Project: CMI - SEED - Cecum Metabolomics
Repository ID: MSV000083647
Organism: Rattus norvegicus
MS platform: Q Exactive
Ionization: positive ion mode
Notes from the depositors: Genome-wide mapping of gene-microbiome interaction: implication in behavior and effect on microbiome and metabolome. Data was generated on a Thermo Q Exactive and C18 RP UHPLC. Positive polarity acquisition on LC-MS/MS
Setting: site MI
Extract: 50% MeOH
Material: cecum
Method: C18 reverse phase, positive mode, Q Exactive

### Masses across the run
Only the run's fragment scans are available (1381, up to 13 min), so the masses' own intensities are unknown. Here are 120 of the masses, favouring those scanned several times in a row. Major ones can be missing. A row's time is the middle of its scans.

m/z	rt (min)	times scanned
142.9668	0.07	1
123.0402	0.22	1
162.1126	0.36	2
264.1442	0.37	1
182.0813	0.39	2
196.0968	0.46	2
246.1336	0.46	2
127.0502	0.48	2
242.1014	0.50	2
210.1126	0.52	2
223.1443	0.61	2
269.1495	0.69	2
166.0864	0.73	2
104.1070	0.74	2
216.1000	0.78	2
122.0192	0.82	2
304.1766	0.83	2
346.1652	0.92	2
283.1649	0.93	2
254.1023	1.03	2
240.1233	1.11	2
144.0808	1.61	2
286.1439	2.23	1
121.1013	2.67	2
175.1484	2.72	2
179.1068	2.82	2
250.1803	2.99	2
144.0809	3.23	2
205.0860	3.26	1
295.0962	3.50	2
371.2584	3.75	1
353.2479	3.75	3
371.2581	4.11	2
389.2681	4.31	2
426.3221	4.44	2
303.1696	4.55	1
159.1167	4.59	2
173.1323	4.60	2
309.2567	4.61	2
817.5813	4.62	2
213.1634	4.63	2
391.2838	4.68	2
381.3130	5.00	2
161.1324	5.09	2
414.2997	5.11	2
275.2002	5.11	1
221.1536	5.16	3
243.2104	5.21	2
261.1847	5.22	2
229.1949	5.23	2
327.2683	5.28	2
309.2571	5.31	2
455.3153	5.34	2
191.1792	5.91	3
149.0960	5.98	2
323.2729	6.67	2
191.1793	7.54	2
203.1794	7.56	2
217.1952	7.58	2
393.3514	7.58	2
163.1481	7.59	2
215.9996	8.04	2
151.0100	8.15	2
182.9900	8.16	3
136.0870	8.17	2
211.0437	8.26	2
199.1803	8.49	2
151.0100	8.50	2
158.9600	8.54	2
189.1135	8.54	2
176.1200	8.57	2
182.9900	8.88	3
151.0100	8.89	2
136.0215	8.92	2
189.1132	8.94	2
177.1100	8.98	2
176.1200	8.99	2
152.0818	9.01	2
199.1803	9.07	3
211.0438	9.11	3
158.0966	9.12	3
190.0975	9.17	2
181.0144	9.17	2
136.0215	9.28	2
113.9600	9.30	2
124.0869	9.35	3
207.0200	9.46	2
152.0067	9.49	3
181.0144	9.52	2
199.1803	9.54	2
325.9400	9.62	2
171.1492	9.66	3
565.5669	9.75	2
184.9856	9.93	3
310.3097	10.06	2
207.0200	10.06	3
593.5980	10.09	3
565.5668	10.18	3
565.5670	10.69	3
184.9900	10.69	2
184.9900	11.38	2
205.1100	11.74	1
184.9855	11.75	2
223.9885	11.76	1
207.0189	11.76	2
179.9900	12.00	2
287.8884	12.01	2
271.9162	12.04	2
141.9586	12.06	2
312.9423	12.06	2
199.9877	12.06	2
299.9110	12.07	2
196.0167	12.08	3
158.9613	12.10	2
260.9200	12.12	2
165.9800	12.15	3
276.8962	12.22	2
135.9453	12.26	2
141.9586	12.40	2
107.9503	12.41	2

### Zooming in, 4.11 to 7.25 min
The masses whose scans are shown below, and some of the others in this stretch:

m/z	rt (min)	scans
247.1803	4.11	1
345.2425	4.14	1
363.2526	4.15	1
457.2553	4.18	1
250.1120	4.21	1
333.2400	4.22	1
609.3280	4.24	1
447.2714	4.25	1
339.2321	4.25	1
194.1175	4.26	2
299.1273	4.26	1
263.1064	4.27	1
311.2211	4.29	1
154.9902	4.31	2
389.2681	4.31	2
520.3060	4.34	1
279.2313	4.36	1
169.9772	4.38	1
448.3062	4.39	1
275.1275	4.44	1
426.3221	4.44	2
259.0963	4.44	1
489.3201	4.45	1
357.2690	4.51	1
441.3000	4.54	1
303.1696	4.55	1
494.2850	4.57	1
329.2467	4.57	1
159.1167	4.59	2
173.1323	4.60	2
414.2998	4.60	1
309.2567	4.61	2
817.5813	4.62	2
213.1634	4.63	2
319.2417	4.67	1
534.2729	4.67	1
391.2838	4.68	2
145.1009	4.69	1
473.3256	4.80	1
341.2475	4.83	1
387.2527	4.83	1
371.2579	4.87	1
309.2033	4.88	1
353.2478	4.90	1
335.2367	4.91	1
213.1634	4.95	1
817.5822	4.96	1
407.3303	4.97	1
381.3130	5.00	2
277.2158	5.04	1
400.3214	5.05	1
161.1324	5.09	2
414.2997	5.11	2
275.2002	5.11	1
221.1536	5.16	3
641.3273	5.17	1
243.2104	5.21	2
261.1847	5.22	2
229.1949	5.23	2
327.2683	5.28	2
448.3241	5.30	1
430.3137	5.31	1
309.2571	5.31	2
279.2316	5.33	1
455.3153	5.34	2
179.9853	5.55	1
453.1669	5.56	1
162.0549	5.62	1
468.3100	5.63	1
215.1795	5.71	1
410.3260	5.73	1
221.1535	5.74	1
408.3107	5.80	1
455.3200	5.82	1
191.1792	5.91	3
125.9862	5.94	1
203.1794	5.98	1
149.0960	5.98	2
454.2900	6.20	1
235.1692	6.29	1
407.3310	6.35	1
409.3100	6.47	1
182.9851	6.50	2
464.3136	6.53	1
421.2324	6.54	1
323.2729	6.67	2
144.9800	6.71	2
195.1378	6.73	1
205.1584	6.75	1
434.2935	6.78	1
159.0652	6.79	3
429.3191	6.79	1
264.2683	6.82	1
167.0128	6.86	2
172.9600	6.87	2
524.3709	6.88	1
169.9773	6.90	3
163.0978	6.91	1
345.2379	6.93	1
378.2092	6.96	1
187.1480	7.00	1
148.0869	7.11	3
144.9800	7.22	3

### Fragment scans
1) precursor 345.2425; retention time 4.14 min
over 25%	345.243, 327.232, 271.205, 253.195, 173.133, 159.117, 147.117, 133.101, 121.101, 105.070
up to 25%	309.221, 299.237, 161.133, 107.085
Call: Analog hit: 9-acetyl-17-hydroxy-10,14-dimethyl-20-oxahexacyclo[11.9.0.0<2,10>.0<4,9>.0<14, 19>.0<19,21>]docosane | CC(=O)C12CCCCC1CC1C3CC4OC45CC(O)CCC5(C)C3CCC12C | [M+H]+ | delta -42.0470 | -C3H6. (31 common, 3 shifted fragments) Formula C22H32O3, [M+H]+. The scaffold is a hypothesis.
Annotated peaks: m/z 105.070 C8H9+; m/z 107.085 C8H11+; m/z 121.101 C9H13+; m/z 133.101 C10H13+; m/z 147.117 C11H15+; m/z 159.117 C12H15+; m/z 161.133 C12H17+; m/z 173.133 C13H17+; m/z 309.221 C22H29O+ (2 H2O lost); m/z 327.232 C22H31O2+ (H2O lost); m/z 345.243 C22H33O3+ (precursor)

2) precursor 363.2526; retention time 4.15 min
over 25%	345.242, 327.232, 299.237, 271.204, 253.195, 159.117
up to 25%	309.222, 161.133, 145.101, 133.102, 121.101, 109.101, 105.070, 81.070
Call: Ion C22H35O4+, likely [M+H]+ of C22H34O4; structure open. Class: Steroids and steroid derivatives.
Possible structures (probability): 12% Dinorhyocholic acid, CC(C(=O)O)C1CCC2C3C(O)C(O)C4CC(O)CCC4(C)C3CCC12C as [M+H-H2O]+; 9% CC1C(=O)OC2CC3C4CCC5CC(O)C(O)CC5(C)C4CCC3(C)C21 as [M+H]+; 8% CC(C(=O)O)C1CCC2C3CCC4CC(O)CCC4(C)C3C(=O)CC12C as [M+H]+; 7% Dinoravicholic acid, CC(C(=O)O)C1C(O)CC2C3C(O)CC4CC(O)CCC4(C)C3CCC21C as [M+H-H2O]+; 64% none of these
Annotated peaks: m/z 81.070 C6H9+; m/z 105.070 C8H9+; m/z 109.101 C8H13+; m/z 121.101 C9H13+; m/z 133.102 C10H13+; m/z 145.101 C11H13+; m/z 159.117 C12H15+; m/z 161.133 C12H17+; m/z 253.195 C19H25+; m/z 271.204 C19H27O+ (C3H8O3 lost); m/z 299.237 C21H31O+ (CH2O2 + H2O lost); m/z 309.222 C22H29O+ (3 H2O lost); m/z 327.232 C22H31O2+ (2 H2O lost); m/z 345.242 C22H33O3+ (H2O lost)

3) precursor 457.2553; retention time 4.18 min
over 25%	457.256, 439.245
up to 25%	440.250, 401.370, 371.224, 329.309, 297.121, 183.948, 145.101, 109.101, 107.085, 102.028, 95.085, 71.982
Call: Ion C25H38NaO6+, likely [M+Na]+ of C25H38O6; structure open. Class: Prenol lipids.
Annotated peaks: m/z 95.085 C7H11+; m/z 107.085 C8H11+; m/z 109.101 C8H13+; m/z 145.101 C11H13+; m/z 439.245 C25H36NaO5+ (H2O lost); m/z 457.256 C25H38NaO6+ (precursor)

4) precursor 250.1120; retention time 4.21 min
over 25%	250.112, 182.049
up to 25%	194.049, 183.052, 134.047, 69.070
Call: Tentatively N-(3-methylbut-2-enyl)-2-methylsulfanyl-7H-purin-6-amine, CSc1nc(NCC=C(C)C)c2[nH]cnc2n1 (C11H15N5S, [M+H]+).
Possible structures for C11H15N5S [M+H]+ (probability): 62% N-(3-methylbut-2-enyl)-2-methylsulfanyl-7H-purin-6-amine, CSc1nc(NCC=C(C)C)c2[nH]cnc2n1; 38% none of these
Annotated peaks: m/z 69.070 C5H9+; m/z 182.049 C6H8N5S+ (C5H8 lost); m/z 194.049 C7H8N5S+ (C4H8 lost); m/z 250.112 C11H16N5S+ (precursor)

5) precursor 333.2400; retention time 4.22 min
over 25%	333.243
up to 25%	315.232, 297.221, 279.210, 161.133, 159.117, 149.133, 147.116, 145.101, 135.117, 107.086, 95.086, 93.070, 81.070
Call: By mass alone: 149.133 C11H17+, 147.116 C11H15+, 135.117 C10H15+, 107.086 C8H11+, 95.086 C7H11+, 93.070 C7H9+, 81.070 C6H9+. Ranked ion formulas (unconfirmed): C19H34NaO3+, score 0.11.

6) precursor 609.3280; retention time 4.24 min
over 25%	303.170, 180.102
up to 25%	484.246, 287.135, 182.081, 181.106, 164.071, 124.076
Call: Ion formula probably C33H45N4O7+. Class: Tetrapyrroles and derivatives.
Annotated peaks: m/z 124.076 C7H10NO+; m/z 164.071 C9H10NO2+; m/z 180.102 C10H14NO2+; m/z 182.081 C9H12NO3+; m/z 303.170 C17H23N2O3+

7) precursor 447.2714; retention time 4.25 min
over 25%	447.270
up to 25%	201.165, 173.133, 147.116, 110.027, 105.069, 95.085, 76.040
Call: Ion formula probably C24H40NaO6+. A better scan would help confirm this.

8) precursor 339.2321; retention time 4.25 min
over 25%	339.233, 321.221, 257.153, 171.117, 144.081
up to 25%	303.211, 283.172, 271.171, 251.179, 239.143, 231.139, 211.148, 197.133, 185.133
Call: Ion formula probably C23H31O2+. A better scan would help confirm this.
Annotated peaks: m/z 171.117 C13H15+; m/z 185.133 C14H17+; m/z 197.133 C15H17+; m/z 211.148 C16H19+; m/z 231.139 C15H19O2+; m/z 239.143 C17H19O+; m/z 251.179 C19H23+ (C4H8O2 lost); m/z 257.153 C17H21O2+ (C6H10 lost); m/z 303.211 C23H27+ (2 H2O lost); m/z 321.221 C23H29O+ (H2O lost); m/z 339.233 C23H31O2+ (precursor)

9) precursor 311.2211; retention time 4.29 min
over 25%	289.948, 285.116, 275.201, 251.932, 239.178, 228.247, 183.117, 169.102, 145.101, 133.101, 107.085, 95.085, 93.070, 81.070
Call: Ion formula probably C18H31O4+.
Possible structures for C18H30O4 [M+H]+ (probability): 6% CC12COC(O)CC1CCC1C2CCC2(C)C(O)C(O)CC12; 4% CC12COC3C(CCC4CC(O)CCC43C)C1CC(O)C2O; 90% none of these
Annotated peaks: m/z 81.070 C6H9+; m/z 93.070 C7H9+; m/z 95.085 C7H11+; m/z 107.085 C8H11+; m/z 133.101 C10H13+; m/z 145.101 C11H13+; m/z 169.102 C13H13+; m/z 239.178 C18H23+; m/z 275.201 C18H27O2+ (2 H2O lost)

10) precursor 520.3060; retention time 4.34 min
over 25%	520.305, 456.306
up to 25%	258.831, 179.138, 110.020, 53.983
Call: The ion is C27H47NNaO5S+. A better scan would help confirm this.

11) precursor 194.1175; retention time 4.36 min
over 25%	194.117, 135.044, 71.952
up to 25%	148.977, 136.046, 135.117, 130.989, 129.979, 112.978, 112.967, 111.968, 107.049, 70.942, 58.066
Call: Ion C11H16NO2+, likely [M]+ of C11H16NO2; structure open.

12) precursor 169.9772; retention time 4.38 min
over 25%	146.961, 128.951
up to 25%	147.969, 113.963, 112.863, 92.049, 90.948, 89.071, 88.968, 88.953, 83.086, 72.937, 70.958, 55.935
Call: Likely inorganic or metal-containing ion.

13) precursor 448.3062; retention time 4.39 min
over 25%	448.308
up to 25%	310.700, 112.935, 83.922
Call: Ion formula probably C26H42NO5+.

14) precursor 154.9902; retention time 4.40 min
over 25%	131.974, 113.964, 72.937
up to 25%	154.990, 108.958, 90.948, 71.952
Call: Likely inorganic or metal-containing ion.

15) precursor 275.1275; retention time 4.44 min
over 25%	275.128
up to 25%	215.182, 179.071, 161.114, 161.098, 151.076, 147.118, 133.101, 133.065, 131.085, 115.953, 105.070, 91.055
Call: Ion formula probably C16H19O4+.
Annotated peaks: m/z 91.055 C7H7+; m/z 105.070 C8H9+; m/z 131.085 C10H11+; m/z 133.065 C9H9O+; m/z 133.101 C10H13+; m/z 151.076 C9H11O2+; m/z 179.071 C10H11O3+ (C6H8O lost); m/z 275.128 C16H19O4+ (precursor)

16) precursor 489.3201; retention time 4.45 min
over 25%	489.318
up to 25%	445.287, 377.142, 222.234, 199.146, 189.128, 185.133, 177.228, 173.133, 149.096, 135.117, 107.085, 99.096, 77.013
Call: Ion formula probably C27H46NaO6+. A better scan would help confirm this.
Annotated peaks: m/z 107.085 C8H11+; m/z 135.117 C10H15+; m/z 149.096 C10H13O+; m/z 173.133 C13H17+; m/z 185.133 C14H17+; m/z 189.128 C13H17O+; m/z 489.318 C27H46NaO6+ (precursor)

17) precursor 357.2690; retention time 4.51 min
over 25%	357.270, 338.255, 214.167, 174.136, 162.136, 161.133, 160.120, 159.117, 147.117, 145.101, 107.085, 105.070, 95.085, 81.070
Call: By mass alone: 147.117 C11H15+, 145.101 C11H13+, 107.085 C8H11+, 105.070 C8H9+, 95.085 C7H11+, 81.070 C6H9+.

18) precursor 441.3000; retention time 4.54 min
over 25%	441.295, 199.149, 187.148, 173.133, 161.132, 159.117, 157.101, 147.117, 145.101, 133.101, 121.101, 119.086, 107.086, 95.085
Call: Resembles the [M+H-H2O]+ spectrum of Asiatic Acid (CC1CCC2(C(=O)O)CCC3(C)C(=CCC4C5(C)CC(O)C(O)C(C)(CO)C5CCC43C)C2C1C, m/z 471.3469); the precursor differs by -C2H6. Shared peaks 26, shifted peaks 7. Ion formula C28H41O4+. The link is tentative.
Annotated peaks: m/z 95.085 C7H11+; m/z 107.086 C8H11+; m/z 119.086 C9H11+; m/z 121.101 C9H13+; m/z 133.101 C10H13+; m/z 145.101 C11H13+; m/z 147.117 C11H15+; m/z 157.101 C12H13+; m/z 159.117 C12H15+; m/z 161.132 C12H17+; m/z 173.133 C13H17+; m/z 187.148 C14H19+; m/z 199.149 C15H19+; m/z 441.295 C28H41O4+ (precursor)

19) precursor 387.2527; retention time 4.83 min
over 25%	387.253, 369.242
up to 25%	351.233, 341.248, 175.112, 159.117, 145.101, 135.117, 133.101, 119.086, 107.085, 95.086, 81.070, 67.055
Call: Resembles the [M+H-2H2O]+ spectrum of Muricholic acid (CC(CCC(=O)O)C1CCC2C3C(O)C(O)C4CC(O)CCC4(C)C3CCC12C, m/z 373.2737); the precursor differs by +O -H2. 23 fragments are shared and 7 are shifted. Ion formula C24H35O4+. The scaffold is a hypothesis.
Annotated peaks: m/z 67.055 C5H7+; m/z 81.070 C6H9+; m/z 95.086 C7H11+; m/z 107.085 C8H11+; m/z 119.086 C9H11+; m/z 133.101 C10H13+; m/z 135.117 C10H15+; m/z 145.101 C11H13+; m/z 159.117 C12H15+; m/z 175.112 C12H15O+; m/z 351.233 C24H31O2+ (2 H2O lost); m/z 369.242 C24H33O3+ (H2O lost); m/z 387.253 C24H35O4+ (precursor)

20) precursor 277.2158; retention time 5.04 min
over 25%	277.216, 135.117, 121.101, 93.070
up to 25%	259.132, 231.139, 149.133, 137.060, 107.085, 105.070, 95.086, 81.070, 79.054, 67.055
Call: [M+H-H2O]+ of C18H30O3. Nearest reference: FA 18:3;O; the fit is partial. Compound class: fatty acid.
Annotated peaks: m/z 67.055 C5H7+; m/z 79.054 C6H7+; m/z 81.070 C6H9+; m/z 93.070 C7H9+; m/z 95.086 C7H11+; m/z 105.070 C8H9+; m/z 107.085 C8H11+; m/z 121.101 C9H13+; m/z 135.117 C10H15+; m/z 137.060 C8H9O2+; m/z 149.133 C11H17+; m/z 277.216 C18H29O2+ (precursor)

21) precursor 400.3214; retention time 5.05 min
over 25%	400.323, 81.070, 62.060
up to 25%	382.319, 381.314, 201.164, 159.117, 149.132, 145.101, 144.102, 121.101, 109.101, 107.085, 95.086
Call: NAE 24:6, C26H41NO2, [M+H]+; N-acylethanolamine by its class-specific fragments.
Annotated peaks: m/z 62.060 C2H8NO+; m/z 81.070 C6H9+; m/z 95.086 C7H11+; m/z 107.085 C8H11+; m/z 109.101 C8H13+; m/z 121.101 C9H13+; m/z 144.102 C7H14NO2+; m/z 145.101 C11H13+; m/z 149.132 C11H17+; m/z 159.117 C12H15+; m/z 201.164 C15H21+; m/z 400.323 C26H42NO2+ (precursor)

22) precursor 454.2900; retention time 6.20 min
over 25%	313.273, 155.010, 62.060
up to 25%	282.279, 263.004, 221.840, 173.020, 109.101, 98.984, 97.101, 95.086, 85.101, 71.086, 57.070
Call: [M+H]+ of C21H44NO7P. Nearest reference: LPE 16:0; the fit is partial.
Annotated peaks: m/z 57.070 C4H9+; m/z 62.060 C2H8NO+; m/z 71.086 C5H11+; m/z 85.101 C6H13+; m/z 95.086 C7H11+; m/z 97.101 C7H13+; m/z 98.984 H4O4P+; m/z 109.101 C8H13+; m/z 155.010 C3H8O5P+; m/z 173.020 C3H10O6P+; m/z 282.279 C18H36NO+; m/z 313.273 C19H37O3+

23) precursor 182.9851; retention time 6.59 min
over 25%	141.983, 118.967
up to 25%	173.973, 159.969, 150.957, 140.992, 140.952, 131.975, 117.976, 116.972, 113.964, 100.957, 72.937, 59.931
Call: Likely inorganic or metal-containing ion.

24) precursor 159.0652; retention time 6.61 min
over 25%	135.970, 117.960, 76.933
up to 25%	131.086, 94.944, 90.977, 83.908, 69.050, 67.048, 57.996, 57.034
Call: Likely inorganic or metal-containing ion.

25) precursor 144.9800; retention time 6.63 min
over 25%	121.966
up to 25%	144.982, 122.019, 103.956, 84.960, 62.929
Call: Likely inorganic or metal-containing ion.

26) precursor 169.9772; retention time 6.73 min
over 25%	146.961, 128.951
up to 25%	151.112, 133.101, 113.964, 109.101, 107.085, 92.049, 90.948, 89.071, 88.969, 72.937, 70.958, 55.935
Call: Likely inorganic or metal-containing ion.

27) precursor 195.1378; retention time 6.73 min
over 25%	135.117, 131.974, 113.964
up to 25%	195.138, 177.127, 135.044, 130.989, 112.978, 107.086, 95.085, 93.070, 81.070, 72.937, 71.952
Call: Ion C12H19O2+, likely [M+H]+ of C12H18O2; structure open. Some main peaks are unassigned, so the spectrum may be mixed.

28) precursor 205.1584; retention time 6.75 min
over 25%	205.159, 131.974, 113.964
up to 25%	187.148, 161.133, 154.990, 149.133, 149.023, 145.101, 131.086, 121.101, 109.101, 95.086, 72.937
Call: The ion is C14H21O+. Some main peaks are unassigned, so the spectrum may be mixed.

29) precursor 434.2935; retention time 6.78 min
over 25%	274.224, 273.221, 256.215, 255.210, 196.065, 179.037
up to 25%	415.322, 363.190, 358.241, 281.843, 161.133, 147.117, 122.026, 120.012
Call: Ion C22H44NO5S+, likely [M+H]+ of C22H43NO5S; structure open. Class: Carboxylic acids and derivatives. A better scan would help confirm this.
Possible structures for C22H43NO5S [M+H]+ (probability): 45% CCCCCCCCCCCCCCCC(=O)NC(CSCC(O)CO)C(=O)O; 8% CCCCCCCCCCCCCCCC(=O)NC(CSC(CO)CO)C(=O)O; 47% none of these
Annotated peaks: m/z 120.012 C3H6NO2S+; m/z 122.026 C3H8NO2S+; m/z 147.117 C11H15+; m/z 161.133 C12H17+; m/z 179.037 C6H11O4S+; m/z 196.065 C6H14NO4S+; m/z 255.210 C19H27+; m/z 273.221 C19H29O+; m/z 358.241 C19H36NO3S+ (C3H8O2 lost)

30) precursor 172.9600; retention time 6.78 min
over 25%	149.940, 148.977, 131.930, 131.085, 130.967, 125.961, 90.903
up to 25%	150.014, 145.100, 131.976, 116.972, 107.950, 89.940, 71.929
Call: Likely inorganic or metal-containing ion.

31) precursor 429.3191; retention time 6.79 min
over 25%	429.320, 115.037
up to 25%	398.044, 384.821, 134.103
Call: Ion formula probably C22H46NaO6+. A better scan would help confirm this.
Annotated peaks: m/z 115.037 C3H8NaO3+; m/z 429.320 C22H46NaO6+ (precursor)

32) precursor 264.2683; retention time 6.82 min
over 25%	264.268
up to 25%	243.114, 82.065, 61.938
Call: The ion is C18H34N+.

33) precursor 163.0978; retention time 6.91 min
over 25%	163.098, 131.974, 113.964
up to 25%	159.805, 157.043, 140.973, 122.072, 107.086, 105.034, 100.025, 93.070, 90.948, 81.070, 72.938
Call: Ion formula probably C8H11N4+. This spectrum alone may not be enough to confirm it. Some main peaks are unassigned, so the spectrum may be mixed.

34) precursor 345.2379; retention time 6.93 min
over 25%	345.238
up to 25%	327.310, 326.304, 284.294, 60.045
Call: Ion formula probably C17H33N2O5+. A better scan would help confirm this.

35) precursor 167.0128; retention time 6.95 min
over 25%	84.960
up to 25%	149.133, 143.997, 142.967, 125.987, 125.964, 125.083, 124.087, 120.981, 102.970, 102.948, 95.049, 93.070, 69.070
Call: Likely inorganic or metal-containing ion.

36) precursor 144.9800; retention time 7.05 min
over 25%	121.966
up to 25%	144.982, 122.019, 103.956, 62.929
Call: Likely inorganic or metal-containing ion.

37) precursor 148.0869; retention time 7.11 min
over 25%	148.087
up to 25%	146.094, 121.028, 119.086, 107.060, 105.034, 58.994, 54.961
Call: The ion is C8H10N3+. A better scan would help confirm this.

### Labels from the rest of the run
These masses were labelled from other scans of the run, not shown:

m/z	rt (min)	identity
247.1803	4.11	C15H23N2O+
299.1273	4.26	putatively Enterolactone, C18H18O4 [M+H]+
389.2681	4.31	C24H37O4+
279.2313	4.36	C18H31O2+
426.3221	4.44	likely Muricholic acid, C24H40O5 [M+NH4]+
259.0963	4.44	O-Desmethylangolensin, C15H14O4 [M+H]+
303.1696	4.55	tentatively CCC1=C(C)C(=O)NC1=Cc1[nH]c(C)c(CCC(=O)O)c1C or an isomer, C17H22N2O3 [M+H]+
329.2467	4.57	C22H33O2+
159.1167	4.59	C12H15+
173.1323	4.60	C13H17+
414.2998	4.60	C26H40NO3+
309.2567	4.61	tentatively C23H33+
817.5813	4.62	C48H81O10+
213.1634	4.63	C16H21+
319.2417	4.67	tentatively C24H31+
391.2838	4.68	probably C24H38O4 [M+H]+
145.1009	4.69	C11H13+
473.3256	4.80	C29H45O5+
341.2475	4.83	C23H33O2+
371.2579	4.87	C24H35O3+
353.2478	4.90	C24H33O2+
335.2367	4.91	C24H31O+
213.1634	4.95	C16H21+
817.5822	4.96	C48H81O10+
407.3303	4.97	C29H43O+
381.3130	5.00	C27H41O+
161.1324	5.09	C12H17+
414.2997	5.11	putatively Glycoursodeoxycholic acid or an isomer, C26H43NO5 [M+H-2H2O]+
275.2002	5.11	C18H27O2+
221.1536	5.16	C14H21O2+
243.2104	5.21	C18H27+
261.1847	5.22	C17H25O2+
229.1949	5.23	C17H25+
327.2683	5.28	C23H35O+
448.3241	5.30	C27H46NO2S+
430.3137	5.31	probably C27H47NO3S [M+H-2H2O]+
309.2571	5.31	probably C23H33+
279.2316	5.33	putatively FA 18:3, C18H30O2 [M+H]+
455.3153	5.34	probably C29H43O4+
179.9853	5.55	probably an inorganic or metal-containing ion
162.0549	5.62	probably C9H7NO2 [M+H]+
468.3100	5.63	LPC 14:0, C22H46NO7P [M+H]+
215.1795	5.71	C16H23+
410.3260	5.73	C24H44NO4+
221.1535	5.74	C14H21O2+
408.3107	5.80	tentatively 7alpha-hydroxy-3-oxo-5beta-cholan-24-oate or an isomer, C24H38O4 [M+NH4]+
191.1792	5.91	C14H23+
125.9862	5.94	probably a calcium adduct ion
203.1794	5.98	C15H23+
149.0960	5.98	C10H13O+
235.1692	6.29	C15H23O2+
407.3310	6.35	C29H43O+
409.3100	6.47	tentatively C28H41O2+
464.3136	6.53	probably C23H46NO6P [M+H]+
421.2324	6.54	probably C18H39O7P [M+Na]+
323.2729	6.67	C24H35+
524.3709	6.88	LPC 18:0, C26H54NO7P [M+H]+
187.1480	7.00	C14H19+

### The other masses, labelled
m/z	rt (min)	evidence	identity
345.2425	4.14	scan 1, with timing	probably [M+H-H2O]+ of the molecule that gives 363.2526 (C22H34O4)
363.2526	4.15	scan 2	probably C22H34O4 [M+H]+
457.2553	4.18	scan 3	probably C25H38O6 [M+Na]+
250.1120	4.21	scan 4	tentatively N-(3-methylbut-2-enyl)-2-methylsulfanyl-7H-purin-6-amine, C11H15N5S [M+H]+
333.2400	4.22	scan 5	not assigned
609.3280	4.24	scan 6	tentatively C33H45N4O7+
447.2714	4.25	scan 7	tentatively C24H40NaO6+
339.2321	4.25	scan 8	tentatively C23H31O2+
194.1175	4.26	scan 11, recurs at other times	probably C11H16NO2 [M]+ (perhaps background, or a peak's tail)
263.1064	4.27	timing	probably [M+H-2H2O]+ of the molecule that gives 299.1273 (putatively Enterolactone)
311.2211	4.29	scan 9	tentatively C18H31O4+
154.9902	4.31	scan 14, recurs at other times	probably an inorganic or metal-containing ion (perhaps background, or a peak's tail)
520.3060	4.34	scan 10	probably C27H47NNaO5S+
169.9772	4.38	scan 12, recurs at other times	probably an inorganic or metal-containing ion (perhaps background, or a peak's tail)
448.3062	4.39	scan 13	tentatively C26H42NO5+
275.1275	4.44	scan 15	tentatively C16H19O4+
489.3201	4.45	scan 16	tentatively C27H46NaO6+
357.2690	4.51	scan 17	not assigned
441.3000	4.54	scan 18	C28H41O4+
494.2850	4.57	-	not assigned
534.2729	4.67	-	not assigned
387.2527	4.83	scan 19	C24H35O4+
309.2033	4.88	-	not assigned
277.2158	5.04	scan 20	tentatively FA 18:3;O or an isomer, C18H30O3 [M+H-H2O]+
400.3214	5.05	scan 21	NAE 24:6, C26H41NO2 [M+H]+
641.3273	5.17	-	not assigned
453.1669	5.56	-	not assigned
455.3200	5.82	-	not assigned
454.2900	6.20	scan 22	tentatively LPE 16:0 or an isomer, C21H44NO7P [M+H]+
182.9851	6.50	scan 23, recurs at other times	probably an inorganic or metal-containing ion (perhaps background, or a peak's tail)
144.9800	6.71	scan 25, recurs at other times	probably an inorganic or metal-containing ion (perhaps background, or a peak's tail)
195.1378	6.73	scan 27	probably C12H18O2 [M+H]+ (the spectrum may be mixed)
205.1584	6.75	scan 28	probably C14H21O+ (the spectrum may be mixed)
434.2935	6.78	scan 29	probably C22H43NO5S [M+H]+
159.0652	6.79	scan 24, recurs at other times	probably an inorganic or metal-containing ion (perhaps background, or a peak's tail)
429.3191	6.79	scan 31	tentatively C22H46NaO6+
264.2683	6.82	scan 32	probably C18H34N+
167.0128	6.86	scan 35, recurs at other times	probably an inorganic or metal-containing ion (perhaps background, or a peak's tail)
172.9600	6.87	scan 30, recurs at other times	probably an inorganic or metal-containing ion (perhaps background, or a peak's tail)
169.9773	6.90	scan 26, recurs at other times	probably an inorganic or metal-containing ion (perhaps background, or a peak's tail)
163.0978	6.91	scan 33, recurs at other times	tentatively C8H11N4+ (the spectrum may be mixed) (perhaps background, or a peak's tail)
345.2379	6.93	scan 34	tentatively C17H33N2O5+
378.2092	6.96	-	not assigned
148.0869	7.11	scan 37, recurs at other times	probably C8H10N3+ (perhaps background, or a peak's tail)
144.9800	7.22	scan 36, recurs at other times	probably an inorganic or metal-containing ion (perhaps background, or a peak's tail)

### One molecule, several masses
- At 4.15 min, 2 masses probably come from one molecule, C22H34O4: 363.2526 [M+H]+ and 345.2425 [M+H-H2O]+.
- At 4.26 min, 2 masses probably come from one molecule, putatively Enterolactone (C18H18O4): 299.1273 [M+H]+ and 263.1064 [M+H-2H2O]+.